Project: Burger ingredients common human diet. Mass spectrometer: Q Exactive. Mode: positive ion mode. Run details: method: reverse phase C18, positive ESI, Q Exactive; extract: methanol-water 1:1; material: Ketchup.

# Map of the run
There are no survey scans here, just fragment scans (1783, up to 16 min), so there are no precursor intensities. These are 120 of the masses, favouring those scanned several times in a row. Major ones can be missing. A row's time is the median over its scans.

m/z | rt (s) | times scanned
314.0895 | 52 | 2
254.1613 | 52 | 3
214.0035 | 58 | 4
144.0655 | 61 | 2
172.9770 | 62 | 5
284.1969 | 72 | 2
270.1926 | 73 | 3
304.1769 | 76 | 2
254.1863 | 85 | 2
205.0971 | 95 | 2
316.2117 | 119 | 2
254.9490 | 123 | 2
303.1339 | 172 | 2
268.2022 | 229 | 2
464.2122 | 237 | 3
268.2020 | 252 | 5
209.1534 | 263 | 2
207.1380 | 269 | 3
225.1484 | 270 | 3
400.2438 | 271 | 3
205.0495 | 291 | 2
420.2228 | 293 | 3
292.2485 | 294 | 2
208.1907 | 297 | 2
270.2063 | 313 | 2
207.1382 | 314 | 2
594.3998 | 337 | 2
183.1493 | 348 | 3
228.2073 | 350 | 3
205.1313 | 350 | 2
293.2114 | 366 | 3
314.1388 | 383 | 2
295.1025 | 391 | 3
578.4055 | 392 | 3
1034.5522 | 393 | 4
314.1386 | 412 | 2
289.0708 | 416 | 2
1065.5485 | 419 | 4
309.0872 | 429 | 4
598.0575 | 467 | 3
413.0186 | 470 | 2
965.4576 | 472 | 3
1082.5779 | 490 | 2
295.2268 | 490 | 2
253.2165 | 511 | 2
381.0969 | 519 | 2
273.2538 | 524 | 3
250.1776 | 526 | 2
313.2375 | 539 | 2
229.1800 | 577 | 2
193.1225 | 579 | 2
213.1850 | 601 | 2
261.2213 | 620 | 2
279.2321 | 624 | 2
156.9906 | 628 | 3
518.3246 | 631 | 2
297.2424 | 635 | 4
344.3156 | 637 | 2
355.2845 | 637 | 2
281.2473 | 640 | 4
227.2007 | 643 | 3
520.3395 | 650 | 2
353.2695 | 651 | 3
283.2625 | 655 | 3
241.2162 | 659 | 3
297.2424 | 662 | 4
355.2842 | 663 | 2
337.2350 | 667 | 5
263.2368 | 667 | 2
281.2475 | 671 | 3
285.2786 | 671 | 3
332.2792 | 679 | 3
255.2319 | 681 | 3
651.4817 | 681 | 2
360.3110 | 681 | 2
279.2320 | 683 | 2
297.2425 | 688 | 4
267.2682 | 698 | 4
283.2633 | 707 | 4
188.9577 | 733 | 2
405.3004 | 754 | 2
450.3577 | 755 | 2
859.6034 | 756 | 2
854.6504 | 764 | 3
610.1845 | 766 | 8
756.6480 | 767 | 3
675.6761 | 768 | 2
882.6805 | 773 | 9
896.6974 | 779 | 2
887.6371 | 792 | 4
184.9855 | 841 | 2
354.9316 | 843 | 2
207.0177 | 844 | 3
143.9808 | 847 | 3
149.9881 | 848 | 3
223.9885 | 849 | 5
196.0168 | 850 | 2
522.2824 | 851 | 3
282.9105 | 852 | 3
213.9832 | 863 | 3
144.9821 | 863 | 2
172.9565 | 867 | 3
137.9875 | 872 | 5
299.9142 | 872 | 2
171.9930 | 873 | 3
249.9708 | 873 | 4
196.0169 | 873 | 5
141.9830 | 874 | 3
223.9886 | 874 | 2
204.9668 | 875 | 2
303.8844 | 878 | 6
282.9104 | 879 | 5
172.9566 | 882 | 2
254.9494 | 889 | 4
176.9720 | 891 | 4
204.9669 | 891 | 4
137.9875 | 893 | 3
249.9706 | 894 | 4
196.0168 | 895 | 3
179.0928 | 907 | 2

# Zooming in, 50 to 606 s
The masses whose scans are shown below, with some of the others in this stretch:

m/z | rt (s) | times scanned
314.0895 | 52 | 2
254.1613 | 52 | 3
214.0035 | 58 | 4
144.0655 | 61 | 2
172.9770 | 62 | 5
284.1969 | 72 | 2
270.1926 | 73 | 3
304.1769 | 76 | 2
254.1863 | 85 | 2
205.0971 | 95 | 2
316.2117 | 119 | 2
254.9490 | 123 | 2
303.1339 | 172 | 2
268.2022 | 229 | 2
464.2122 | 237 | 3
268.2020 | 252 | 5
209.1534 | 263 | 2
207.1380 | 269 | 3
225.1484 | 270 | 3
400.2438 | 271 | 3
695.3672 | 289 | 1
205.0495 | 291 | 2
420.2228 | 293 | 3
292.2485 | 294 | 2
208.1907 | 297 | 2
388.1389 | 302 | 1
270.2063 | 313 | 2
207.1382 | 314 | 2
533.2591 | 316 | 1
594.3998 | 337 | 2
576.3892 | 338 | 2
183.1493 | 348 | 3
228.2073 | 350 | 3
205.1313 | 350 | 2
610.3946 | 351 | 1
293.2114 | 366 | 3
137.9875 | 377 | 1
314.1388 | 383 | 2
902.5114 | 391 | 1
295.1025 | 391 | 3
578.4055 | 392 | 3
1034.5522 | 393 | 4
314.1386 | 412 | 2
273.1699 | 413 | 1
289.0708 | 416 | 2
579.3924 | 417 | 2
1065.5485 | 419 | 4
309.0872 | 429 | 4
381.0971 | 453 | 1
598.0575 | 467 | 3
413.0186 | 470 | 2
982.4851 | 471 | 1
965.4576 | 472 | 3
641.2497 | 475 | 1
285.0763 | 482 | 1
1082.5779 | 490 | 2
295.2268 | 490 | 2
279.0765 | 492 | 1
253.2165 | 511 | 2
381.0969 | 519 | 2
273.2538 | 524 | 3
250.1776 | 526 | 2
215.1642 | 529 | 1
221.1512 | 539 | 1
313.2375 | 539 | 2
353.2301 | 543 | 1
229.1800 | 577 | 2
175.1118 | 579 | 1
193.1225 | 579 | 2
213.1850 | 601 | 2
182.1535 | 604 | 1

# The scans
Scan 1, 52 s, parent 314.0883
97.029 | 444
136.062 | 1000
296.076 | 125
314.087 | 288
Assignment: Ion formula probably C14H12N5O4+. Estimated probability 0.65.
Peaks:
- 97.029 = C5H5O2+
- 136.062 = C5H6N5+
- 314.087 = precursor

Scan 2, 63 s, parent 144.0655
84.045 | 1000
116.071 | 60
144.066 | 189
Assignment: The ion is C6H10NO3+. Estimated probability 0.99.
Peaks:
- 84.045 = C4H6NO+ loss of C2H4O2
- 116.071 = C5H10NO2+ loss of CO
- 144.066 = precursor

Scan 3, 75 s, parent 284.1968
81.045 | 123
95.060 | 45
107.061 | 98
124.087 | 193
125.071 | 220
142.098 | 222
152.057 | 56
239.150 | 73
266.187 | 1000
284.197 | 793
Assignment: Ion C14H26N3O3+, likely [M+H]+ of C14H25N3O3; structure open. Estimated probability 0.97.
Possible structures for C14H25N3O3 [M+H]+ (probability):
- 0.07 CCCCCC(O)CC(=O)NC(CO)Cc1cnc[nH]1 (in silico)
- 0.03 CCC(O)CCCCC(=O)NC(CO)Cc1cnc[nH]1 (in silico)
- 0.03 O=C(CCCCCCCO)NC(CO)Cc1cnc[nH]1 (in silico)
- 0.87 none of these
Peaks:
- 81.045 = C4H5N2+
- 95.060 = C5H7N2+
- 107.061 = C6H7N2+
- 124.087 = C6H10N3+
- 125.071 = C6H9N2O+
- 142.098 = C6H12N3O+
- 266.187 = C14H24N3O2+ loss of H2O
- 284.197 = precursor

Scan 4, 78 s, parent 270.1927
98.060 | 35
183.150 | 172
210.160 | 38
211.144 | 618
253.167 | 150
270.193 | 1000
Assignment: Ion C12H24N5O2+, likely [M+H]+ of C12H23N5O2; structure open. Estimated probability 0.97.
Possible structures for C12H23N5O2 [M+H]+ (probability):
- 0.44 cyclo(L-Leu-Arg), CC(C)CC1NC(=O)C(CCCNC(=N)N)NC1=O
- 0.07 CCC(C)C1NC(=O)C(CCCNC(=N)N)NC1=O (in silico)
- 0.49 none of these
Peaks:
- 98.060 = C5H8NO+
- 183.150 = C10H19N2O+ loss of C2H5N3O
- 210.160 = C11H20N3O+ loss of CH4N2O
- 211.144 = C11H19N2O2+ loss of CH5N3
- 253.167 = C12H21N4O2+ loss of NH3
- 270.193 = precursor

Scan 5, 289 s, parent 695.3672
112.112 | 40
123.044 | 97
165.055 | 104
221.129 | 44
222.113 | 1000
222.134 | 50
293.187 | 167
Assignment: Ion C37H51N4O9+, likely [M+H]+ of C37H50N4O9; structure open. Estimated probability 0.98.
Possible structures for C37H50N4O9 [M+H]+ (probability):
- 0.20 NCCCN(CCCCN(CCCNC(=O)CCc1ccc(O)c(O)c1)C(=O)CCc1ccc(O)c(O)c1)C(=O)CCc1ccc(O)c(O)c1
- 0.15 O=C(CCc1ccc(O)c(O)c1)NCCCNCCCCN(CCCNC(=O)CCc1ccc(O)c(O)c1)C(=O)CCc1ccc(O)c(O)c1 (in silico)
- 0.65 none of these
Peaks:
- 112.112 = C7H14N+
- 123.044 = C7H7O2+
- 165.055 = C9H9O3+
- 221.129 = C12H17N2O2+
- 222.113 = C12H16NO3+
- 222.134 = C9H20NO5+
- 293.187 = C16H25N2O3+

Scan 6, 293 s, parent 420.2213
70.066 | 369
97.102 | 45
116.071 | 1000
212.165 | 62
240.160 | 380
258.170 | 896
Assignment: Ion C19H34NO9+, likely [M+H]+ of C19H33NO9; structure open. Estimated probability 0.92. Class: Fatty Acyls.
Peaks:
- 70.066 = C4H8N+
- 97.102 = C7H13+
- 116.071 = C5H10NO2+
- 212.165 = C12H22NO2+
- 240.160 = C13H22NO3+
- 258.170 = C13H24NO4+

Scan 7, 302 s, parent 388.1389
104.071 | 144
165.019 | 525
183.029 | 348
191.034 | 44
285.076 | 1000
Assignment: Level 4: C20H22NO7+.
Peaks:
- 165.019 = C8H5O4+
- 183.029 = C8H7O5+
- 191.034 = C10H7O4+
- 285.076 = C16H13O5+

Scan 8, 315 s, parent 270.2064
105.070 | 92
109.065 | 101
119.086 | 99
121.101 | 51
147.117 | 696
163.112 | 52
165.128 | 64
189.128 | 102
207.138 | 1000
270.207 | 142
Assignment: The ion is C15H28NO3+. Estimated probability 0.99.
Peaks:
- 105.070 = C8H9+
- 109.065 = C7H9O+
- 119.086 = C9H11+
- 121.101 = C9H13+
- 147.117 = C11H15+
- 165.128 = C11H17O+
- 189.128 = C13H17O+
- 207.138 = C13H19O2+
- 270.207 = precursor

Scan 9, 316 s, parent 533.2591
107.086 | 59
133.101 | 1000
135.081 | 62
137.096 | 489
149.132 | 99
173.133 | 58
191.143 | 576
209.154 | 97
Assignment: Tentatively CC1=CC(=O)CC(C)(C)C1C=CC(C)OC1OC(CO)C(O)C(O)C1OC1OC(CO)C(O)C(O)C1O or a related isomer (C25H40O12, [M+H]+). Estimated probability 0.51.
Possible structures for C25H40O12 [M+H]+ (probability):
- 0.12 CC1=CC(=O)CC(C)(C)C1C=CC(C)OC1OC(CO)C(O)C(O)C1OC1OC(CO)C(O)C(O)C1O
- 0.11 CC1=CC(=O)CC(C)(C)C1C=CC(C)OC1OC(COC2OC(CO)C(O)C(O)C2O)C(O)C(O)C1O
- 0.77 none of these
Peaks:
- 107.086 = C8H11+
- 133.101 = C10H13+
- 135.081 = C9H11O+
- 137.096 = C9H13O+
- 149.132 = C11H17+
- 173.133 = C13H17+
- 191.143 = C13H19O+
- 209.154 = C13H21O2+

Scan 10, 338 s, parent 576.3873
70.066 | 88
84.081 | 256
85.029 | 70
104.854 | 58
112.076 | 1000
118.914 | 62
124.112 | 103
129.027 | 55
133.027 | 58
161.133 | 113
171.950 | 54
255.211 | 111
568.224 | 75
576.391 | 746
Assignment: Ion formula probably C33H54NO7+. Estimated probability 0.76.
Peaks:
- 70.066 = C4H8N+
- 84.081 = C5H10N+
- 85.029 = C4H5O2+
- 112.076 = C6H10NO+
- 124.112 = C8H14N+
- 161.133 = C12H17+
- 255.211 = C19H27+
- 576.391 = precursor

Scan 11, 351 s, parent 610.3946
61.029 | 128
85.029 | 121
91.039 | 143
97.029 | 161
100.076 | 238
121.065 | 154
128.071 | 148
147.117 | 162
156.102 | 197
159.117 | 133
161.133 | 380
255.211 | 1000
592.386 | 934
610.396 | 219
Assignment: The ion is C33H56NO9+. Estimated probability 1.00.
Peaks:
- 61.029 = C2H5O2+
- 85.029 = C4H5O2+
- 91.039 = C3H7O3+
- 97.029 = C5H5O2+
- 100.076 = C5H10NO+
- 121.065 = C8H9O+
- 128.071 = C6H10NO2+
- 147.117 = C11H15+
- 156.102 = C8H14NO2+
- 159.117 = C12H15+
- 161.133 = C12H17+
- 255.211 = C19H27+
- 592.386 = C33H54NO8+ loss of H2O
- 610.396 = precursor

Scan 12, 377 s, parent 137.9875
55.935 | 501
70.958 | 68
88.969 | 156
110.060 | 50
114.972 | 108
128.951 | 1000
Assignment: Reads as inorganic or metal-containing ion. Estimated probability 0.80.

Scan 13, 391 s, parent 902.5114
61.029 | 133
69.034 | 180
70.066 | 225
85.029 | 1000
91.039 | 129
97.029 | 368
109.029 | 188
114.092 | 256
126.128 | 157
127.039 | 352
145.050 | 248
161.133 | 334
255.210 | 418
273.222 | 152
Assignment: The ion is C45H76NO17+. Estimated probability 1.00. Class: Steroids and steroid derivatives.
Peaks:
- 61.029 = C2H5O2+
- 69.034 = C4H5O+
- 70.066 = C4H8N+
- 85.029 = C4H5O2+
- 91.039 = C3H7O3+
- 97.029 = C5H5O2+
- 109.029 = C6H5O2+
- 114.092 = C6H12NO+
- 126.128 = C8H16N+
- 127.039 = C6H7O3+
- 145.050 = C6H9O4+
- 161.133 = C12H17+
- 255.210 = C19H27+
- 273.222 = C19H29O+

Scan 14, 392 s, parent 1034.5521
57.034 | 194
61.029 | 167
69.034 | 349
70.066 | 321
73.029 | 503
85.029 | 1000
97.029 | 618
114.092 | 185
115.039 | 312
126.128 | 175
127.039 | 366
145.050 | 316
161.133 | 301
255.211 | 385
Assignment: Putatively Tomatine (C50H83NO21, [M+H]+): CC1CCC2(NC1)OC1CC3C4CCC5CC(OC6OC(CO)C(OC7OC(CO)C(O)C(OC8OCC(O)C(O)C8O)C7OC7OC(CO)C(O)C(O)C7O)C(O)C6O)CCC5(C)C4CCC3(C)C1C2C A positional isomer or stereoisomer could give the same spectrum.
Peaks:
- 57.034 = C3H5O+
- 61.029 = C2H5O2+
- 69.034 = C4H5O+
- 70.066 = C4H8N+
- 73.029 = C3H5O2+
- 85.029 = C4H5O2+
- 97.029 = C5H5O2+
- 114.092 = C6H12NO+
- 115.039 = C5H7O3+
- 126.128 = C8H16N+
- 127.039 = C6H7O3+
- 145.050 = C6H9O4+
- 161.133 = C12H17+
- 255.211 = C19H27+

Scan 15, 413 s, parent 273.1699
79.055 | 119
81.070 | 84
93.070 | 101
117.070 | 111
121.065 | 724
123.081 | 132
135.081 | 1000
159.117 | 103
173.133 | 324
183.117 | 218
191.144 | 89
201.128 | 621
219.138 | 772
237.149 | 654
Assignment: Ion C14H25O5+, likely [M+H]+ of C14H24O5; structure open. Estimated probability 0.96.
Peaks:
- 79.055 = C6H7+
- 81.070 = C6H9+
- 93.070 = C7H9+
- 117.070 = C9H9+
- 121.065 = C8H9O+
- 123.081 = C8H11O+
- 135.081 = C9H11O+
- 159.117 = C12H15+
- 173.133 = C13H17+
- 183.117 = C14H15+
- 191.144 = C13H19O+
- 201.128 = C14H17O+
- 219.138 = C14H19O2+ loss of 3 H2O
- 237.149 = C14H21O3+ loss of 2 H2O

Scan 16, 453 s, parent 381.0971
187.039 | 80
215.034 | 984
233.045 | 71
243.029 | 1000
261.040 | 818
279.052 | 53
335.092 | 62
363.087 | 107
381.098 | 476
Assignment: The ion is C21H17O7+. Estimated probability 1.00.
Peaks:
- 187.039 = C11H7O3+
- 215.034 = C12H7O4+
- 233.045 = C12H9O5+
- 243.029 = C13H7O5+
- 261.040 = C13H9O6+
- 335.092 = C20H15O5+ loss of CH2O2
- 363.087 = C21H15O6+ loss of H2O
- 381.098 = precursor

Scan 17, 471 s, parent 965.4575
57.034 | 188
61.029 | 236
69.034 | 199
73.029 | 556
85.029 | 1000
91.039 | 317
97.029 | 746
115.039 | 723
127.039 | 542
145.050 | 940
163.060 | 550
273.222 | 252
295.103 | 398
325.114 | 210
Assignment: The ion is C45H73O22+. Estimated probability 0.95.
Peaks:
- 57.034 = C3H5O+
- 61.029 = C2H5O2+
- 69.034 = C4H5O+
- 73.029 = C3H5O2+
- 85.029 = C4H5O2+
- 91.039 = C3H7O3+
- 97.029 = C5H5O2+
- 115.039 = C5H7O3+
- 127.039 = C6H7O3+
- 145.050 = C6H9O4+
- 163.060 = C6H11O5+
- 273.222 = C19H29O+
- 295.103 = C11H19O9+
- 325.114 = C12H21O10+

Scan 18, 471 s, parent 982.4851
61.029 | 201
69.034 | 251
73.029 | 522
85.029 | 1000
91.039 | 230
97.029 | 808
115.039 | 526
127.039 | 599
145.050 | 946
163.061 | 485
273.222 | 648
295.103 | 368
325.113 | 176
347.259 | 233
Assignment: Ion C45H76NO22+, likely [M+NH4]+ of C45H72O22; structure open. Estimated probability 0.95.
Peaks:
- 61.029 = C2H5O2+
- 69.034 = C4H5O+
- 73.029 = C3H5O2+
- 85.029 = C4H5O2+
- 91.039 = C3H7O3+
- 97.029 = C5H5O2+
- 115.039 = C5H7O3+
- 127.039 = C6H7O3+
- 145.050 = C6H9O4+
- 163.061 = C6H11O5+
- 273.222 = C19H29O+
- 295.103 = C11H19O9+
- 325.113 = C12H21O10+
- 347.259 = C22H35O3+

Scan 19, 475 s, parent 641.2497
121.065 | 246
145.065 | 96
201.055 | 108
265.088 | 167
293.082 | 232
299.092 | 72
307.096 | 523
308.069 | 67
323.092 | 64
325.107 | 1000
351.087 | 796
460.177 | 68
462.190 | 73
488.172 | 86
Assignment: Ion C36H37N2O9+, likely [M+H]+ of C36H36N2O9; structure open. Estimated probability 0.97.
Possible structures for C36H36N2O9 [M+H]+ (probability):
- 0.06 COc1cc(C2Oc3c(OC)cc(C=CC(=O)NCC(O)c4ccc(O)cc4)cc3C2C(=O)NCCc2ccc(O)cc2)ccc1O (in silico)
- 0.06 COc1cc(C2Oc3c(OC)cc(C=CC(=O)NCCc4ccc(O)cc4)cc3C2C(=O)NCC(O)c2ccc(O)cc2)ccc1O (in silico)
- 0.88 none of these
Peaks:
- 121.065 = C8H9O+
- 145.065 = C10H9O+
- 201.055 = C12H9O3+
- 293.082 = C18H13O4+
- 299.092 = C17H15O5+
- 307.096 = C19H15O4+
- 323.092 = C19H15O5+
- 325.107 = C19H17O5+
- 351.087 = C20H15O6+
- 460.177 = C27H26NO6+
- 488.172 = C28H26NO7+

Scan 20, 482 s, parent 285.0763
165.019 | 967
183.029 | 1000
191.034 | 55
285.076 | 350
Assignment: Ion C16H13O5+, likely [M+H]+ of C16H12O5; structure open. Estimated probability 0.73.
Peaks:
- 165.019 = C8H5O4+
- 183.029 = C8H7O5+
- 191.034 = C10H7O4+ loss of C6H6O
- 285.076 = precursor

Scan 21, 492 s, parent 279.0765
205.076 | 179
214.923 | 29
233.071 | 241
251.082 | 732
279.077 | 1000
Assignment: Ion C16H11N2O3+, likely [M+H]+ of C16H10N2O3; structure open. Estimated probability 0.98.
Possible structures for C16H10N2O3 [M+H]+ (probability):
- 0.24 1-(furan-3-yl)-9H-pyrido[3,4-b]indole-3-carboxylic acid, O=C(O)c1cc2c([nH]c3ccccc32)c(-c2ccoc2)n1
- 0.23 Dehydroxymethylflazine, O=C(O)c1cc2c([nH]c3ccccc32)c(-c2ccco2)n1
- 0.04 O=C(O)C(=O)c1c[nH]c2c1ccc1c3ccccc3[nH]c12
- 0.03 11-oxo-5,10-dihydroindolo[3,2-b]quinoline-9-carboxylic acid, O=C(O)c1cccc2c1[nH]c1c(=O)c3ccccc3[nH]c12
- 0.46 none of these
Peaks:
- 205.076 = C14H9N2+ loss of C2H2O3
- 233.071 = C15H9N2O+ loss of CH2O2
- 251.082 = C15H11N2O2+ loss of CO
- 279.077 = precursor

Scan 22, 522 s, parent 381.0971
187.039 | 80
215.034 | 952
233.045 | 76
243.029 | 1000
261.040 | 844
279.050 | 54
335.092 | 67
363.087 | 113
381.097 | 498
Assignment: The ion is C21H17O7+. Estimated probability 1.00.
Peaks:
- 187.039 = C11H7O3+
- 215.034 = C12H7O4+
- 233.045 = C12H9O5+
- 243.029 = C13H7O5+
- 261.040 = C13H9O6+
- 279.050 = C13H11O7+
- 335.092 = C20H15O5+ loss of CH2O2
- 363.087 = C21H15O6+ loss of H2O
- 381.097 = precursor

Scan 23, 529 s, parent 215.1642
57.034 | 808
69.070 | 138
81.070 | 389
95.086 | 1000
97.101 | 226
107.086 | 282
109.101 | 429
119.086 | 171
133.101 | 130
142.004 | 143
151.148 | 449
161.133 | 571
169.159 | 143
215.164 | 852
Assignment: Ion C12H23O3+, likely [M+H]+ of C12H22O3; structure open. Estimated probability 0.85.
Peaks:
- 57.034 = C3H5O+
- 69.070 = C5H9+
- 81.070 = C6H9+
- 95.086 = C7H11+
- 97.101 = C7H13+
- 107.086 = C8H11+
- 109.101 = C8H13+
- 119.086 = C9H11+
- 133.101 = C10H13+
- 151.148 = C11H19+ loss of CH2O2 + H2O
- 161.133 = C12H17+ loss of 3 H2O
- 169.159 = C11H21O+ loss of CH2O2
- 215.164 = precursor

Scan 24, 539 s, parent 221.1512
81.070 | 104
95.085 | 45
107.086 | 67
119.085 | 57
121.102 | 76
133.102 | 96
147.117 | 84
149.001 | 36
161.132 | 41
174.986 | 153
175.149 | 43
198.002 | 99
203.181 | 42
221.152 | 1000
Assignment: Ion C12H22NaO2+, likely [M+Na]+ of C12H22O2; structure open. This ion alone may not settle the call. Estimated probability 0.77.
Peaks:
- 81.070 = C6H9+
- 95.085 = C7H11+
- 107.086 = C8H11+
- 119.085 = C9H11+
- 121.102 = C9H13+
- 133.102 = C10H13+
- 147.117 = C11H15+
- 161.132 = C12H17+
- 221.152 = precursor

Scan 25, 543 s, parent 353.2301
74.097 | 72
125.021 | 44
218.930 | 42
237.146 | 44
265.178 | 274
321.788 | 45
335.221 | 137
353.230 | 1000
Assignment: Ion C18H34NaO5+, likely [M+Na]+ of C18H34O5; structure open. Estimated probability 0.93.
Peaks:
- 125.021 = C4H6NaO3+
- 237.146 = C12H22NaO3+
- 265.178 = C14H26NaO3+ loss of C4H8O2
- 335.221 = C18H32NaO4+ loss of H2O
- 353.230 = precursor

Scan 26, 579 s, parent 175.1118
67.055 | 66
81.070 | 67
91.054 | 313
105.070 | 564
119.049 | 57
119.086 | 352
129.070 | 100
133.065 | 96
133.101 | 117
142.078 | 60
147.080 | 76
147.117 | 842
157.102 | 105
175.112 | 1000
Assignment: The ion is C12H15O+. Estimated probability 1.00.
Peaks:
- 67.055 = C5H7+
- 81.070 = C6H9+ loss of C6H6O
- 91.054 = C7H7+ loss of C5H8O
- 105.070 = C8H9+ loss of C4H6O
- 119.049 = C8H7O+ loss of C4H8
- 119.086 = C9H11+ loss of C3H4O
- 129.070 = C10H9+ loss of C2H6O
- 133.065 = C9H9O+ loss of C3H6
- 133.101 = C10H13+ loss of C2H2O
- 147.080 = C10H11O+ loss of C2H4
- 147.117 = C11H15+ loss of CO
- 157.102 = C12H13+ loss of H2O
- 175.112 = precursor

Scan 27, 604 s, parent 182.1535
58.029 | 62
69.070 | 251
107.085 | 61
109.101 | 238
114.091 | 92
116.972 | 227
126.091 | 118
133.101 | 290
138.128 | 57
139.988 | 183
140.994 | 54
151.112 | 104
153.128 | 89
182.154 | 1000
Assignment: Ion C11H20NO+, likely [M+H]+ of C11H19NO; structure open. Estimated probability 0.80.
Peaks:
- 58.029 = C2H4NO+
- 69.070 = C5H9+
- 107.085 = C8H11+ loss of C3H9NO
- 109.101 = C8H13+ loss of C3H7NO
- 114.091 = C6H12NO+ loss of C5H8
- 126.091 = C7H12NO+ loss of C4H8
- 133.101 = C10H13+
- 138.128 = C9H16N+ loss of C2H4O
- 151.112 = C10H15O+ loss of CH5N
- 153.128 = C10H17O+ loss of CH3N
- 182.154 = precursor

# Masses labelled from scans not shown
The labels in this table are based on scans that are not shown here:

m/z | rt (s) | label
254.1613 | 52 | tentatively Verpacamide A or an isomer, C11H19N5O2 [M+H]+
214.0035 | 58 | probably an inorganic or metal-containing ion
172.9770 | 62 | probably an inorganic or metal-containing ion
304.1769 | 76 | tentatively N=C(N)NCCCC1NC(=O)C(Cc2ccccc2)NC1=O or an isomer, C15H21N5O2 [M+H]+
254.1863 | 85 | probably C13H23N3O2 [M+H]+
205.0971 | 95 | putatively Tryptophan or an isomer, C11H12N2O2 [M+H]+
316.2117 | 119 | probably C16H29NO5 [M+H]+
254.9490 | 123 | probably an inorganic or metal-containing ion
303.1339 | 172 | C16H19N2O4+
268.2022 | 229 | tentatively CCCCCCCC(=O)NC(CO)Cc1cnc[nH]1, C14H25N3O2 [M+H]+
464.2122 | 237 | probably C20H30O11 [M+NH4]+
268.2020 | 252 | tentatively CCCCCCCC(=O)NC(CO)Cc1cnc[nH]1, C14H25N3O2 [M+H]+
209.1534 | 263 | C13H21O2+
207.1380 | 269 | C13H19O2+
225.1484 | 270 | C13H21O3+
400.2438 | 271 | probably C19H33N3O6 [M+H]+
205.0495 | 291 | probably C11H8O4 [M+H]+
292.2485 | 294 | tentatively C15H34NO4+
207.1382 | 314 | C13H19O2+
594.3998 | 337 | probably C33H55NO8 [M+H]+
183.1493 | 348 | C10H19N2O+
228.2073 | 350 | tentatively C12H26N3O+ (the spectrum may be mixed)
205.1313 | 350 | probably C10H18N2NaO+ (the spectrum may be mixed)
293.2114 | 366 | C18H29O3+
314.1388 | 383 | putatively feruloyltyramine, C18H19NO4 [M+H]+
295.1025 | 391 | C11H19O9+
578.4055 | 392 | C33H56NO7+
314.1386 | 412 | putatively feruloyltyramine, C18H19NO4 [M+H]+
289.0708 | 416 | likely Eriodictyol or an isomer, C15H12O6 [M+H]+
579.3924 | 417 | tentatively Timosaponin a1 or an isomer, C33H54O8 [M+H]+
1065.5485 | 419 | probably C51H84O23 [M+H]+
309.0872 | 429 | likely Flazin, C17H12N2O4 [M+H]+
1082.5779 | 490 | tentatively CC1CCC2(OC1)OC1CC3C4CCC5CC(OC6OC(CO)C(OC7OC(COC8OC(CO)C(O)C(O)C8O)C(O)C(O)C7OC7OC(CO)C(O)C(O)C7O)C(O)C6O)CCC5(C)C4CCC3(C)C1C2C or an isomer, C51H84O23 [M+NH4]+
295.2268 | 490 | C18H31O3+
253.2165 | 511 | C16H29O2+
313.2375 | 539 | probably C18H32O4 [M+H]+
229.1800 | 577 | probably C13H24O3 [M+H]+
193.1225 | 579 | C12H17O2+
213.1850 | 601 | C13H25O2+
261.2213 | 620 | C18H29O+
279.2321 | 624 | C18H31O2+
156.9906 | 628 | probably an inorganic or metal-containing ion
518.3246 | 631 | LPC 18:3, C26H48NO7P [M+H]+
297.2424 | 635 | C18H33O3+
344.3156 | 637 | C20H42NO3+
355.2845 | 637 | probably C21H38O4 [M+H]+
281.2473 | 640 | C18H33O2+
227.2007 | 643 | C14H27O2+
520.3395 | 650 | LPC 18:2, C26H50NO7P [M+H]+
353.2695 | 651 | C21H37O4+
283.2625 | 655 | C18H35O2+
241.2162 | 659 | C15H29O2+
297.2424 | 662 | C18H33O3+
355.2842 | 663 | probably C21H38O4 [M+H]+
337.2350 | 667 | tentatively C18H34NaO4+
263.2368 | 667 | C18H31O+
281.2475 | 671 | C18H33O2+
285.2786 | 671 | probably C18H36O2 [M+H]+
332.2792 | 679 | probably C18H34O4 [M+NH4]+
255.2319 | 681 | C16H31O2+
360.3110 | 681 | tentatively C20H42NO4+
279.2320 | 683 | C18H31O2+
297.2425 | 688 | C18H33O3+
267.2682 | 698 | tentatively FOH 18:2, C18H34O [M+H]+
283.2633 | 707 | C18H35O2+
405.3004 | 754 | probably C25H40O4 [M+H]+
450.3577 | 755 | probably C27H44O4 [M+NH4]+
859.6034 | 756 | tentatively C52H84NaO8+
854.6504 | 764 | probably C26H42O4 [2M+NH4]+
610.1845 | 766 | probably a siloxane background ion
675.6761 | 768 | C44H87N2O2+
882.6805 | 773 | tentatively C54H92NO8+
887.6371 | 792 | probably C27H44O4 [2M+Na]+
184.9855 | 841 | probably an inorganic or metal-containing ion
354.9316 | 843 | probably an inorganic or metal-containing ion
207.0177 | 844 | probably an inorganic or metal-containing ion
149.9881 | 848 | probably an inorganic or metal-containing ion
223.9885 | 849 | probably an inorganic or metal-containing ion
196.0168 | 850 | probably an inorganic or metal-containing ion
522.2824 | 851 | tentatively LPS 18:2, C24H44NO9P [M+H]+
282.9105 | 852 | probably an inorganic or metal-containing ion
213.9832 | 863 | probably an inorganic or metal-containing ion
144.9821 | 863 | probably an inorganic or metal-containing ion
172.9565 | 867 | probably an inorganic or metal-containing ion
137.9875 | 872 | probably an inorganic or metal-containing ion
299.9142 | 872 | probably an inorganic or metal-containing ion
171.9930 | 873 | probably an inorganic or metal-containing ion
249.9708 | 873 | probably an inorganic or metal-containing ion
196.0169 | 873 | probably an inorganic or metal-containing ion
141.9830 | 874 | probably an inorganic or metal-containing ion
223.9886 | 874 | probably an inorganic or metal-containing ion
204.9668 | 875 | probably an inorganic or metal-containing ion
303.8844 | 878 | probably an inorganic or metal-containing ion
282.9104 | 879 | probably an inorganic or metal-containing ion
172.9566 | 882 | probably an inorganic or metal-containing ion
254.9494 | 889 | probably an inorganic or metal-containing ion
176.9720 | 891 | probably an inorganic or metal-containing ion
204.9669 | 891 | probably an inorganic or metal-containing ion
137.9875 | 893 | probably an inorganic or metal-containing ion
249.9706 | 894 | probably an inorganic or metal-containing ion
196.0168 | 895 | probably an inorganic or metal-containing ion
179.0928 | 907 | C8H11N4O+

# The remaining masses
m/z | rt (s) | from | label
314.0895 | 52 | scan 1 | tentatively C14H12N5O4+
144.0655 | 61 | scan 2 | C6H10NO3+
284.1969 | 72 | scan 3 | probably C14H25N3O3 [M+H]+
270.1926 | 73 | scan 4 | probably C12H23N5O2 [M+H]+
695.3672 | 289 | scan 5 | probably C37H50N4O9 [M+H]+
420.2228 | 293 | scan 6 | probably C19H33NO9 [M+H]+
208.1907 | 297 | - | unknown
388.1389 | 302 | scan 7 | C20H22NO7+
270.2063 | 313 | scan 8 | C15H28NO3+
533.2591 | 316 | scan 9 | tentatively CC1=CC(=O)CC(C)(C)C1C=CC(C)OC1OC(CO)C(O)C(O)C1OC1OC(CO)C(O)C(O)C1O or an isomer, C25H40O12 [M+H]+
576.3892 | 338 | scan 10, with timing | probably [M+H-H2O]+ of the molecule that gives 594.3998 (C33H55NO8)
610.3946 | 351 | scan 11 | C33H56NO9+
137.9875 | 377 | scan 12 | probably an inorganic or metal-containing ion
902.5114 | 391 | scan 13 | C45H76NO17+
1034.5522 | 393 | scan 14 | putatively Tomatine or an isomer, C50H83NO21 [M+H]+
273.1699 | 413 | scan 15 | probably C14H24O5 [M+H]+
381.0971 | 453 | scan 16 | C21H17O7+
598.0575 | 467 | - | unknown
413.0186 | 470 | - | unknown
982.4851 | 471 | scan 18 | probably C45H72O22 [M+NH4]+
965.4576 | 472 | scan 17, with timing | probably [M+H]+ of the molecule that gives 982.4851 (C45H72O22)
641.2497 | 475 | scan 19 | probably C36H36N2O9 [M+H]+
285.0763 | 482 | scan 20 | probably C16H12O5 [M+H]+
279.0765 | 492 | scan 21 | probably C16H10N2O3 [M+H]+
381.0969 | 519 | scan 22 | C21H17O7+
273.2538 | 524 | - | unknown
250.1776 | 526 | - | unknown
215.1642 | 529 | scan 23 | probably C12H22O3 [M+H]+
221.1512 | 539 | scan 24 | probably C12H22O2 [M+Na]+
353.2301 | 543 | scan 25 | probably C18H34O5 [M+Na]+
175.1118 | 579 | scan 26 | C12H15O+
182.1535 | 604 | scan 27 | probably C11H19NO [M+H]+
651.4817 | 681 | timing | probably [2M+Na]+ of the molecule that gives 332.2792 (C18H34O4)
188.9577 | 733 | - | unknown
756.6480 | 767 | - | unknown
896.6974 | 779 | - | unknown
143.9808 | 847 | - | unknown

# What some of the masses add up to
- At 337 s, 2 masses probably come from one molecule, C33H55NO8: 594.3998 [M+H]+ and 576.3892 [M+H-H2O]+.
- At 471 s, 2 masses probably come from one molecule, C45H72O22: 982.4851 [M+NH4]+ and 965.4576 [M+H]+.
- At 679 s, 2 masses probably come from one molecule, C18H34O4: 332.2792 [M+NH4]+ and 651.4817 [2M+Na]+.